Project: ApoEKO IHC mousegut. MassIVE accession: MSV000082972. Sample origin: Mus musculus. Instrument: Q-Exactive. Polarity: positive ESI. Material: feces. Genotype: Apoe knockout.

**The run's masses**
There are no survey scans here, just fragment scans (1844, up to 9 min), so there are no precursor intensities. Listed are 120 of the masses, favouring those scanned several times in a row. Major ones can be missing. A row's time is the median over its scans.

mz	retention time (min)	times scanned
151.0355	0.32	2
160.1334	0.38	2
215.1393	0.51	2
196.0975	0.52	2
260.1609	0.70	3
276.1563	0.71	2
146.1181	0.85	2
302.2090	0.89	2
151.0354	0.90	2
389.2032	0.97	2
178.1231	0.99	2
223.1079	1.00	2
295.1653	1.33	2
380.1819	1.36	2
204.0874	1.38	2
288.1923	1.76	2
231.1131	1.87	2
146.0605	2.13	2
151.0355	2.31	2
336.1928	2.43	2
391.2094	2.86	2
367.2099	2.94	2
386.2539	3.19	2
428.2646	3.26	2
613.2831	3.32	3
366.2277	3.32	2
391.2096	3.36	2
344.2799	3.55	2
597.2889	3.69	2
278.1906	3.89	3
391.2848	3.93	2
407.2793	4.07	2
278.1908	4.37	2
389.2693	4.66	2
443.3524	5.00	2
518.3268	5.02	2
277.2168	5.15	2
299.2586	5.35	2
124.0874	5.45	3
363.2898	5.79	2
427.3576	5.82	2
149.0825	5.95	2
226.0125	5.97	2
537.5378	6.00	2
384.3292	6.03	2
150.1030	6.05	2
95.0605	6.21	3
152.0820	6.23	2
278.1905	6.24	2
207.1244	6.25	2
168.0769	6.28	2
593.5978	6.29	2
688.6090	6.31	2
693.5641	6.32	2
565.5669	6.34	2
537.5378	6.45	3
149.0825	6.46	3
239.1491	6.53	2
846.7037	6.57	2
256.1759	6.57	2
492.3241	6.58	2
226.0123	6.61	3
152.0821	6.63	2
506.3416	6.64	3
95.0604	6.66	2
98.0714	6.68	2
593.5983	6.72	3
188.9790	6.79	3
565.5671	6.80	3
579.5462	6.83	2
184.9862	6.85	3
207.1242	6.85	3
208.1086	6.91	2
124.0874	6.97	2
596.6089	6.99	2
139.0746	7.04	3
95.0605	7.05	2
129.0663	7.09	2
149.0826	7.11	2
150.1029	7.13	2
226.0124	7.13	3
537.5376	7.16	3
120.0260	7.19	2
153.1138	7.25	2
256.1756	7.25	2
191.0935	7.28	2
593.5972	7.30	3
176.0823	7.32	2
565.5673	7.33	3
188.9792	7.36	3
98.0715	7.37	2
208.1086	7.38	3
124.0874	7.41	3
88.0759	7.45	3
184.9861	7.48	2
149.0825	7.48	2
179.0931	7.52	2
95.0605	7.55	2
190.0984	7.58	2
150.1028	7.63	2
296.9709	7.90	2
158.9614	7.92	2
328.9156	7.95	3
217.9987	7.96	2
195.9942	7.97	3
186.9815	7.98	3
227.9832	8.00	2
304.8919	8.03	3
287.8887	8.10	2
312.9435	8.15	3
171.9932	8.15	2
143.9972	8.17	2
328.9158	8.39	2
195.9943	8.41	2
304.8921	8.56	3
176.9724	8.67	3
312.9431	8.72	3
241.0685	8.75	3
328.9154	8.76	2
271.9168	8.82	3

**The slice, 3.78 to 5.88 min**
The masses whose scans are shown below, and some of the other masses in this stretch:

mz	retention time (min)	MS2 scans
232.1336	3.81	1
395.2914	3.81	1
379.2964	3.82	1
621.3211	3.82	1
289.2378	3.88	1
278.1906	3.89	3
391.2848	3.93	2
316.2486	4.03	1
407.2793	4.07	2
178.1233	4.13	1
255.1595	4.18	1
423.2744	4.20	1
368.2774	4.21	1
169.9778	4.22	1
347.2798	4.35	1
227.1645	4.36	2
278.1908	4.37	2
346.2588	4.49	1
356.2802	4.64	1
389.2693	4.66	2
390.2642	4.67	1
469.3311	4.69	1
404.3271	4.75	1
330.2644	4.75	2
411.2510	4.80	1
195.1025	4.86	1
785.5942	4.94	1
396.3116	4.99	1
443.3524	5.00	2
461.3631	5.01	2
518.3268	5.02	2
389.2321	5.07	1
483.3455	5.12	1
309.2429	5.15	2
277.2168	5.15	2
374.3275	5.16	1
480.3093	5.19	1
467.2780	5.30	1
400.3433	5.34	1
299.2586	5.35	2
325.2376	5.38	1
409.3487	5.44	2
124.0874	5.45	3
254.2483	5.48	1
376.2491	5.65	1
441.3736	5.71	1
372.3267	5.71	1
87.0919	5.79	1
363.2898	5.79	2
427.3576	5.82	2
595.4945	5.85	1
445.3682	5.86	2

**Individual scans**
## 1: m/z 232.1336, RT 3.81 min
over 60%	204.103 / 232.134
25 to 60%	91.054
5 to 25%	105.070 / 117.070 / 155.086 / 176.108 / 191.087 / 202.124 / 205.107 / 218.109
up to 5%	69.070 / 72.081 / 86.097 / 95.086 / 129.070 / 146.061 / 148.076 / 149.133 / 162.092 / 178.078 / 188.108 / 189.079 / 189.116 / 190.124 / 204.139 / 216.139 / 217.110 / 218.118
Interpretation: Composition C14H18NO2+; not identified further.
Peaks: 232.134 C14H18NO2+ precursor; 218.118 C13H16NO2+ (CH2 lost); 204.103 C12H14NO2+ (C2H4 lost); 202.124 C13H16NO+ (CH2O lost); 176.108 C11H14NO+ (C3H4O lost); 155.086 C12H11+ (C2H7NO2 lost); 149.133 C11H17+ (C3HNO2 lost); 117.070 C9H9+; 105.070 C8H9+; 91.054 C7H7+; 86.097 C5H12N+

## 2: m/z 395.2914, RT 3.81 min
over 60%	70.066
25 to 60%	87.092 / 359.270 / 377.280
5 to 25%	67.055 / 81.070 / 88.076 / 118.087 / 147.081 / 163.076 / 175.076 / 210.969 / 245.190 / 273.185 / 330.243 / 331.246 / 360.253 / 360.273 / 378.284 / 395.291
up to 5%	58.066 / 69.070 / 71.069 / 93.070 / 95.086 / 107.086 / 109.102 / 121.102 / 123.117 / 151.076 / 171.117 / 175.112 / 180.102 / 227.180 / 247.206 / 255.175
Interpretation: Likely formula C22H38N2O4 ([M+H]+, ion C22H39N2O4+).
Peaks: 395.291 C22H39N2O4+ precursor; 377.280 C22H37N2O3+ (H2O lost); 360.253 C22H34NO3+ (H2O + NH3 lost); 359.270 C22H35N2O2+ (2 H2O lost); 330.243 C21H32NO2+; 245.190 C17H25O+; 175.112 C12H15O+; 175.076 C11H11O2+; 163.076 C10H11O2+; 151.076 C9H11O2+; 147.081 C10H11O+; 118.087 C5H12NO2+; 109.102 C8H13+; 95.086 C7H11+; 88.076 C4H10NO+; 87.092 C4H11N2+; 81.070 C6H9+; 70.066 C4H8N+; 69.070 C5H9+; 67.055 C5H7+; 58.066 C3H8N+

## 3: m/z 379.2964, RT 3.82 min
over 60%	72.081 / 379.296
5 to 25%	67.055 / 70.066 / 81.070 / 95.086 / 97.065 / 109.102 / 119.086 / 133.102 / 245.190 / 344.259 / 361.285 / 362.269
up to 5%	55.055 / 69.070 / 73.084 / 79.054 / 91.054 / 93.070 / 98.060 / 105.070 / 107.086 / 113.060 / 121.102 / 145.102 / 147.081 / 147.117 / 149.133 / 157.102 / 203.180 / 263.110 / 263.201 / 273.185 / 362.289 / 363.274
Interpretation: Likely formula C22H38N2O3 ([M+H]+, ion C22H39N2O3+).
Peaks: 379.296 C22H39N2O3+ precursor; 362.269 C22H36NO3+ (NH3 lost); 361.285 C22H37N2O2+ (H2O lost); 344.259 C22H34NO2+ (H2O + NH3 lost); 263.201 C17H27O2+; 245.190 C17H25O+; 203.180 C15H23+; 157.102 C12H13+; 149.133 C11H17+; 147.117 C11H15+; 147.081 C10H11O+; 145.102 C11H13+; 133.102 C10H13+; 121.102 C9H13+; 119.086 C9H11+; 113.060 C6H9O2+; 109.102 C8H13+; 107.086 C8H11+; 105.070 C8H9+; 98.060 C5H8NO+; 97.065 C6H9O+; 95.086 C7H11+; 93.070 C7H9+; 91.054 C7H7+; 81.070 C6H9+; 79.054 C6H7+; 72.081 C4H10N+; 70.066 C4H8N+; 69.070 C5H9+; 67.055 C5H7+; 55.055 C4H7+

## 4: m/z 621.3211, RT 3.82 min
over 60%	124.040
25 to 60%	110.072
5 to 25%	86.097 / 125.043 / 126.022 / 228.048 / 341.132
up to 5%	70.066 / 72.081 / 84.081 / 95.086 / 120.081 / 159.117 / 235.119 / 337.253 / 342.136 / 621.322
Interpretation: By mass alone: 124.040 C6H6NO2+, 110.072 C5H8N3+, 86.097 C5H12N+. Commonly read as 110.072 (histidine immonium), though other structures fit. Formula: undetermined. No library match.

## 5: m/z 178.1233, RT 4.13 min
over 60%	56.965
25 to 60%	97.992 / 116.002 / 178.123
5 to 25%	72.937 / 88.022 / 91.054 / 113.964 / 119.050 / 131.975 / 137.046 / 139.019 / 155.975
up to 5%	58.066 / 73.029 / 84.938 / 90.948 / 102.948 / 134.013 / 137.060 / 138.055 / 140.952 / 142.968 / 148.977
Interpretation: Best ion formula, uncertain: C11H16NO+. May be an in-source fragment. Some main peaks are unassigned, so the spectrum may be mixed.

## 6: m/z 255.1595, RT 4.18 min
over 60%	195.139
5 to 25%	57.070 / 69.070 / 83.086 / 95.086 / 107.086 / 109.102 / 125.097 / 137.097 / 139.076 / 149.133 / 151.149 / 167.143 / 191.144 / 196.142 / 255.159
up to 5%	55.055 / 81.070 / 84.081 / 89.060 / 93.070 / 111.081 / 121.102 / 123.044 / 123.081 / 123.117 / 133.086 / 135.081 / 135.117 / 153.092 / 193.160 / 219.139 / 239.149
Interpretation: Likely formula C14H22O4 ([M+H]+, ion C14H23O4+).
Peaks: 255.159 C14H23O4+ precursor; 219.139 C14H19O2+ (2 H2O lost); 195.139 C12H19O2+ (C2H4O2 lost); 191.144 C13H19O+ (CH2O2 + H2O lost); 167.143 C11H19O+ (C3H4O3 lost); 151.149 C11H19+; 149.133 C11H17+; 139.076 C8H11O2+; 137.097 C9H13O+; 125.097 C8H13O+; 123.044 C7H7O2+; 121.102 C9H13+; 111.081 C7H11O+; 109.102 C8H13+; 107.086 C8H11+; 95.086 C7H11+; 93.070 C7H9+; 83.086 C6H11+; 81.070 C6H9+; 69.070 C5H9+; 57.070 C4H9+

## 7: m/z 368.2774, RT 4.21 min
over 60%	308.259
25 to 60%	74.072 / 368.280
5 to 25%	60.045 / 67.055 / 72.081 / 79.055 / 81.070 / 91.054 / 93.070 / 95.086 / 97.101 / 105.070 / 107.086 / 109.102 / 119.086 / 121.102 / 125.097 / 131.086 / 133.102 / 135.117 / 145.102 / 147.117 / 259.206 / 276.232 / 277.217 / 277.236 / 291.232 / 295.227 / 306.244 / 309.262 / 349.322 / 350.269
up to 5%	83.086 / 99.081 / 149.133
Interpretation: By mass alone: 147.117 C11H15+, 145.102 C11H13+, 135.117 C10H15+, 133.102 C10H13+, 131.086 C10H11+, 125.097 C8H13O+, 121.102 C9H13+, 119.086 C9H11+, 109.102 C8H13+, 107.086 C8H11+, 105.070 C8H9+, 97.101 C7H13+, 95.086 C7H11+, 93.070 C7H9+, 91.054 C7H7+, 81.070 C6H9+, 79.055 C6H7+, 74.072 C2H8N3+, 72.081 C4H10N+, 67.055 C5H7+, 60.045 C2H6NO+. Formula: undetermined. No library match.

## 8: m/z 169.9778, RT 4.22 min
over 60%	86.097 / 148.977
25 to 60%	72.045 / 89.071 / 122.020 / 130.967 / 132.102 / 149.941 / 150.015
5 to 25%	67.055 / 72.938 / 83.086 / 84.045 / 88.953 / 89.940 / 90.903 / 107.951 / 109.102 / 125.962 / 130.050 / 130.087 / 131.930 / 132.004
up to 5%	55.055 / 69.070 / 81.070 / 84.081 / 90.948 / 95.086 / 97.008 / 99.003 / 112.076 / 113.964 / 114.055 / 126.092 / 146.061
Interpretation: Likely inorganic or metal-containing ion. A better scan would help confirm this.

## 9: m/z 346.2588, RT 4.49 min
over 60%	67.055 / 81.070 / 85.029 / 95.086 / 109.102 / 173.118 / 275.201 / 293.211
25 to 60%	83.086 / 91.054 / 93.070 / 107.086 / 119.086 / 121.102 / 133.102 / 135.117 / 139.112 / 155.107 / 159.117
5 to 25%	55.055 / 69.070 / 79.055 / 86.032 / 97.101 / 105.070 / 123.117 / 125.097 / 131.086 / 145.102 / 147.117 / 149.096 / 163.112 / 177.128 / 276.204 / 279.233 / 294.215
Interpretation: A weak lead: FA 18:2;O3, C18H32O5, [M+NH4]+.
Peaks: 293.211 C18H29O3+ (2 H2O + NH3 lost); 275.201 C18H27O2+; 177.128 C12H17O+; 173.118 C9H17O3+; 163.112 C11H15O+; 159.117 C12H15+; 155.107 C9H15O2+; 149.096 C10H13O+; 147.117 C11H15+; 145.102 C11H13+; 139.112 C9H15O+; 135.117 C10H15+; 133.102 C10H13+; 131.086 C10H11+; 125.097 C8H13O+; 123.117 C9H15+; 121.102 C9H13+; 119.086 C9H11+; 109.102 C8H13+; 107.086 C8H11+; 105.070 C8H9+; 97.101 C7H13+; 95.086 C7H11+; 93.070 C7H9+; 91.054 C7H7+; 85.029 C4H5O2+; 83.086 C6H11+; 81.070 C6H9+; 79.055 C6H7+; 69.070 C5H9+; 67.055 C5H7+; 55.055 C4H7+

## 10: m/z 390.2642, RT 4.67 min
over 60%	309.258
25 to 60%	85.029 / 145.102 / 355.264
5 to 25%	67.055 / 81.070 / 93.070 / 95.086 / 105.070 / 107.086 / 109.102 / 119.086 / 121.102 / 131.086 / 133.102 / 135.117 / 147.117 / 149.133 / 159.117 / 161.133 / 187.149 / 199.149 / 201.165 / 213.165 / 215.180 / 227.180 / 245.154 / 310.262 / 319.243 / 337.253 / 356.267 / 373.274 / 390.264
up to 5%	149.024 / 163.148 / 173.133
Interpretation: Composition C23H36NO4+; not identified further. A better scan would help confirm this.

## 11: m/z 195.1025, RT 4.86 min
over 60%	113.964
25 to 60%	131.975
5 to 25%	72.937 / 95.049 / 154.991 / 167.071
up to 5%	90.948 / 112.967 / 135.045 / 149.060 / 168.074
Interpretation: Likely formula C11H14O3 ([M+H]+, ion C11H15O3+). Some main peaks are unassigned, so the spectrum may be mixed.

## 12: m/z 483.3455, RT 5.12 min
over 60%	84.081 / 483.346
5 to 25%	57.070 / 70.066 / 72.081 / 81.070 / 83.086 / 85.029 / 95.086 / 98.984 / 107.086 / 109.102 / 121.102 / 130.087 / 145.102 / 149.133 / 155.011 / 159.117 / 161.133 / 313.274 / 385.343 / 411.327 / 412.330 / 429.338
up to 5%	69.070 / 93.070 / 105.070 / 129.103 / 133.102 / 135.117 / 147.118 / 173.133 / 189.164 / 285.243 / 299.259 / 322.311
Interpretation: By mass alone: 173.133 C13H17+, 161.133 C12H17+, 159.117 C12H15+, 149.133 C11H17+, 145.102 C11H13+, 135.117 C10H15+, 133.102 C10H13+, 130.087 C6H12NO2+, 129.103 C6H13N2O+, 121.102 C9H13+, 109.102 C8H13+, 107.086 C8H11+, 105.070 C8H9+, 95.086 C7H11+, 93.070 C7H9+, 85.029 C4H5O2+, 84.081 C5H10N+, 83.086 C6H11+, 81.070 C6H9+, 72.081 C4H10N+, 70.066 C4H8N+, 69.070 C5H9+, 57.070 C4H9+. Commonly read as 84.081 (lysine or pipecolate immonium), 70.066 (proline immonium), though other structures fit. Formula: undetermined. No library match.

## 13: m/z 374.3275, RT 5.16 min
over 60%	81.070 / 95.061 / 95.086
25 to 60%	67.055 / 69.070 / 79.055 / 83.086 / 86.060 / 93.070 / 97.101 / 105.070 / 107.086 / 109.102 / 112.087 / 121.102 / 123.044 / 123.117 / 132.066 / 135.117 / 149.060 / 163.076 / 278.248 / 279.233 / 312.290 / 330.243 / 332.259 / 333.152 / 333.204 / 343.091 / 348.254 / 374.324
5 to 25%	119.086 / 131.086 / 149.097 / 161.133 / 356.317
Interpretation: Best ion formula, uncertain: C21H44NO4+.
Peaks: 374.324 C21H44NO4+ precursor; 356.317 C21H42NO3+ (H2O lost); 312.290 C19H38NO2+ (C2H6O2 lost); 279.233 C18H31O2+; 278.248 C18H32NO+; 161.133 C12H17+; 149.097 C10H13O+; 135.117 C10H15+; 131.086 C10H11+; 123.117 C9H15+; 123.044 C7H7O2+; 121.102 C9H13+; 119.086 C9H11+; 109.102 C8H13+; 107.086 C8H11+; 105.070 C8H9+; 97.101 C7H13+; 95.086 C7H11+; 93.070 C7H9+; 83.086 C6H11+; 81.070 C6H9+; 79.055 C6H7+; 69.070 C5H9+; 67.055 C5H7+

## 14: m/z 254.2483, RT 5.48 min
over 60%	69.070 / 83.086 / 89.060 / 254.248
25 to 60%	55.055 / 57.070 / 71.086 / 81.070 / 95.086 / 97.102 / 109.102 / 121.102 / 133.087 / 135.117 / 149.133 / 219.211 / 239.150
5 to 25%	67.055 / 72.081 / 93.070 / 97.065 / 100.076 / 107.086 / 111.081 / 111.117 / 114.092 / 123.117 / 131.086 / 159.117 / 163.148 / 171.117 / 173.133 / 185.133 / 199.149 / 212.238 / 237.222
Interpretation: Composition C16H32NO+; not identified further.
Peaks: 254.248 C16H32NO+ precursor; 237.222 C16H29O+ (NH3 lost); 219.211 C16H27+ (H2O + NH3 lost); 212.238 C14H30N+ (C2H2O lost); 135.117 C10H15+; 123.117 C9H15+; 121.102 C9H13+; 114.092 C6H12NO+; 111.117 C8H15+; 111.081 C7H11O+; 109.102 C8H13+; 107.086 C8H11+; 100.076 C5H10NO+; 97.102 C7H13+; 97.065 C6H9O+; 95.086 C7H11+; 93.070 C7H9+; 83.086 C6H11+; 81.070 C6H9+; 72.081 C4H10N+; 71.086 C5H11+; 69.070 C5H9+; 67.055 C5H7+; 57.070 C4H9+; 55.055 C4H7+

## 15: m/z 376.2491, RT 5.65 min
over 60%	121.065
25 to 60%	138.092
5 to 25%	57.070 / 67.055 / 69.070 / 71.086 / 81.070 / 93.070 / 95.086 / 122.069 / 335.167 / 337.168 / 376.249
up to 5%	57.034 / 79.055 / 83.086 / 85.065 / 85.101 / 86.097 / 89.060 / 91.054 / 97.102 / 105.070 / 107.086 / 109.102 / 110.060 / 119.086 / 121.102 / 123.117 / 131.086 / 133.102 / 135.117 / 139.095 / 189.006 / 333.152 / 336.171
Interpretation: Best ion formula, uncertain: C22H34NO4+.
Peaks: 376.249 C22H34NO4+ precursor; 138.092 C8H12NO+; 121.065 C8H9O+; 119.086 C9H11+; 109.102 C8H13+; 95.086 C7H11+; 93.070 C7H9+; 86.097 C5H12N+; 81.070 C6H9+; 71.086 C5H11+; 69.070 C5H9+; 67.055 C5H7+; 57.070 C4H9+

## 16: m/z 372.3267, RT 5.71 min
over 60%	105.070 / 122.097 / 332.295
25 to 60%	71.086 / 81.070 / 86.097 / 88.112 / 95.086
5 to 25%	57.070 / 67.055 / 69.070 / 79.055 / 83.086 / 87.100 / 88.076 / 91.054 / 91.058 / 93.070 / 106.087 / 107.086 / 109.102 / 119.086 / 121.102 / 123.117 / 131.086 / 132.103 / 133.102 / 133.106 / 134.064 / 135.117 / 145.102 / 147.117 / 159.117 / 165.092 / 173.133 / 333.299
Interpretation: Likely formula C25H41NO ([M+H]+, ion C25H42NO+).
Peaks: 332.295 C22H38NO+ (C3H4 lost); 173.133 C13H17+; 159.117 C12H15+; 147.117 C11H15+; 145.102 C11H13+; 135.117 C10H15+; 133.102 C10H13+; 131.086 C10H11+; 123.117 C9H15+; 122.097 C8H12N+; 121.102 C9H13+; 119.086 C9H11+; 109.102 C8H13+; 107.086 C8H11+; 105.070 C8H9+; 95.086 C7H11+; 93.070 C7H9+; 91.054 C7H7+; 88.112 C5H14N+; 88.076 C4H10NO+; 86.097 C5H12N+; 83.086 C6H11+; 81.070 C6H9+; 79.055 C6H7+; 71.086 C5H11+; 69.070 C5H9+; 67.055 C5H7+; 57.070 C4H9+

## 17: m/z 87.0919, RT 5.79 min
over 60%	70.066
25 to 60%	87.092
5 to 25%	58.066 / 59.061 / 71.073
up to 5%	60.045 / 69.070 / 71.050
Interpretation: [M+H]+ of C4H10N2; best candidate, uncertain: Piperazine, C1CNCCN1.
Candidates for C4H10N2 [M+H]+, with the chance of each: Piperazine, C1CNCCN1: 0.70; pyrrolidin-3-amine, NC1CCNC1: 0.04; other: 0.26
Peaks: 87.092 C4H11N2+ precursor; 70.066 C4H8N+ (NH3 lost); 59.061 C2H7N2+ (C2H4 lost); 58.066 C3H8N+ (CH3N lost)

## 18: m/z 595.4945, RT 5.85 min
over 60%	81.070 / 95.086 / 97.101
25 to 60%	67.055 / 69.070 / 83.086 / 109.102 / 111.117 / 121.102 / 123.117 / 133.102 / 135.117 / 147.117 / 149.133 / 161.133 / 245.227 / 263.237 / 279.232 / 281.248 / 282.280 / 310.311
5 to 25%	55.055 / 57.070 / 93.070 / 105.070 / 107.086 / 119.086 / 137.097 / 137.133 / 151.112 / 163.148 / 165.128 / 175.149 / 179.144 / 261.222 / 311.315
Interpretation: Likely the lipid FA 36:3;O4 (C36H66O6, [M+H]+).
Peaks: 281.248 C18H33O2+; 279.232 C18H31O2+; 263.237 C18H31O+; 261.222 C18H29O+; 245.227 C18H29+; 179.144 C12H19O+; 175.149 C13H19+; 165.128 C11H17O+; 163.148 C12H19+; 161.133 C12H17+; 151.112 C10H15O+; 149.133 C11H17+; 147.117 C11H15+; 137.133 C10H17+; 137.097 C9H13O+; 135.117 C10H15+; 133.102 C10H13+; 123.117 C9H15+; 121.102 C9H13+; 119.086 C9H11+; 111.117 C8H15+; 109.102 C8H13+; 107.086 C8H11+; 105.070 C8H9+; 97.101 C7H13+; 95.086 C7H11+; 93.070 C7H9+; 83.086 C6H11+; 81.070 C6H9+; 69.070 C5H9+; 67.055 C5H7+; 57.070 C4H9+; 55.055 C4H7+

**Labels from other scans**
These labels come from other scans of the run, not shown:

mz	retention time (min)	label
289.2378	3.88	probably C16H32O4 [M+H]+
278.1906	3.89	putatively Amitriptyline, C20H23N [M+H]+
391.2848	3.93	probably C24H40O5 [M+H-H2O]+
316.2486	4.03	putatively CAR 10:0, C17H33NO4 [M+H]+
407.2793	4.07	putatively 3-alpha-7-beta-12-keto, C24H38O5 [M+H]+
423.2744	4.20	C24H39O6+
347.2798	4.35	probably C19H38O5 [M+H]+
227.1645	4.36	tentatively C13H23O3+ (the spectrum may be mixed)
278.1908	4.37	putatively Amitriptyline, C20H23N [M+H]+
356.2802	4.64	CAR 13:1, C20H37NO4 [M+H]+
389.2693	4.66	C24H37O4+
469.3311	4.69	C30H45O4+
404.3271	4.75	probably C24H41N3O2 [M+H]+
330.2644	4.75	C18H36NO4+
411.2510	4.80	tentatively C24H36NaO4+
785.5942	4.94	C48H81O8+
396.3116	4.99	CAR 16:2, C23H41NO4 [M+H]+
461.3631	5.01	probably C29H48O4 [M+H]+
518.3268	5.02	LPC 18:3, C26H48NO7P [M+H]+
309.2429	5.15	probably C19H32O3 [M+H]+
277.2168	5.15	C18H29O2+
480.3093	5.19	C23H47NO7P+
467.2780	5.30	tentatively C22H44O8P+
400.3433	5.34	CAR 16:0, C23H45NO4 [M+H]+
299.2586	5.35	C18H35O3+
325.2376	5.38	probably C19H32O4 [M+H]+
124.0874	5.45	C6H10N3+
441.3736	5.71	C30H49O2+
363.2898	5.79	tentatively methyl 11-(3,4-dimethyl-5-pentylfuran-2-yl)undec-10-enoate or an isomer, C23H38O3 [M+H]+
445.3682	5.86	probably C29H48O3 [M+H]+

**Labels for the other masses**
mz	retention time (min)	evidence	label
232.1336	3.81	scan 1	C14H18NO2+
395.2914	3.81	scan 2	probably C22H38N2O4 [M+H]+
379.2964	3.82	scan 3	probably C22H38N2O3 [M+H]+
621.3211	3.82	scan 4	unassigned
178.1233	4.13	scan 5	tentatively C11H16NO+ (the spectrum may be mixed)
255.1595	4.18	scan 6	probably C14H22O4 [M+H]+
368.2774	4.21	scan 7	unassigned
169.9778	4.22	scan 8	probably an inorganic or metal-containing ion
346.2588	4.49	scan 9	tentatively FA 18:2;O3, C18H32O5 [M+NH4]+
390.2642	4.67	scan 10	probably C23H36NO4+
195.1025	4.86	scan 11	probably C11H14O3 [M+H]+ (the spectrum may be mixed)
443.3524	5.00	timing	probably [M+H-H2O]+ of the molecule that gives 461.3631 (C29H48O4)
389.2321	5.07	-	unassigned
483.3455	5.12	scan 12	unassigned
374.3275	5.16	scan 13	tentatively C21H44NO4+
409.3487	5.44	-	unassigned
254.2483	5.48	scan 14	C16H32NO+
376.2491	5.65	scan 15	tentatively C22H34NO4+
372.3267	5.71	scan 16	probably C25H41NO [M+H]+
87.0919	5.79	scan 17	tentatively Piperazine, C4H10N2 [M+H]+
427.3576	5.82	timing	probably [M+H-H2O]+ of the molecule that gives 445.3682 (C29H48O3)
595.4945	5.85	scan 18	likely FA 36:3;O4, C36H66O6 [M+H]+

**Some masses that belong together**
- At 5.01 min, 2 masses probably come from one molecule, C29H48O4: 461.3631 [M+H]+ and 443.3524 [M+H-H2O]+.
- At 5.86 min, 2 masses probably come from one molecule, C29H48O3: 445.3682 [M+H]+ and 427.3576 [M+H-H2O]+.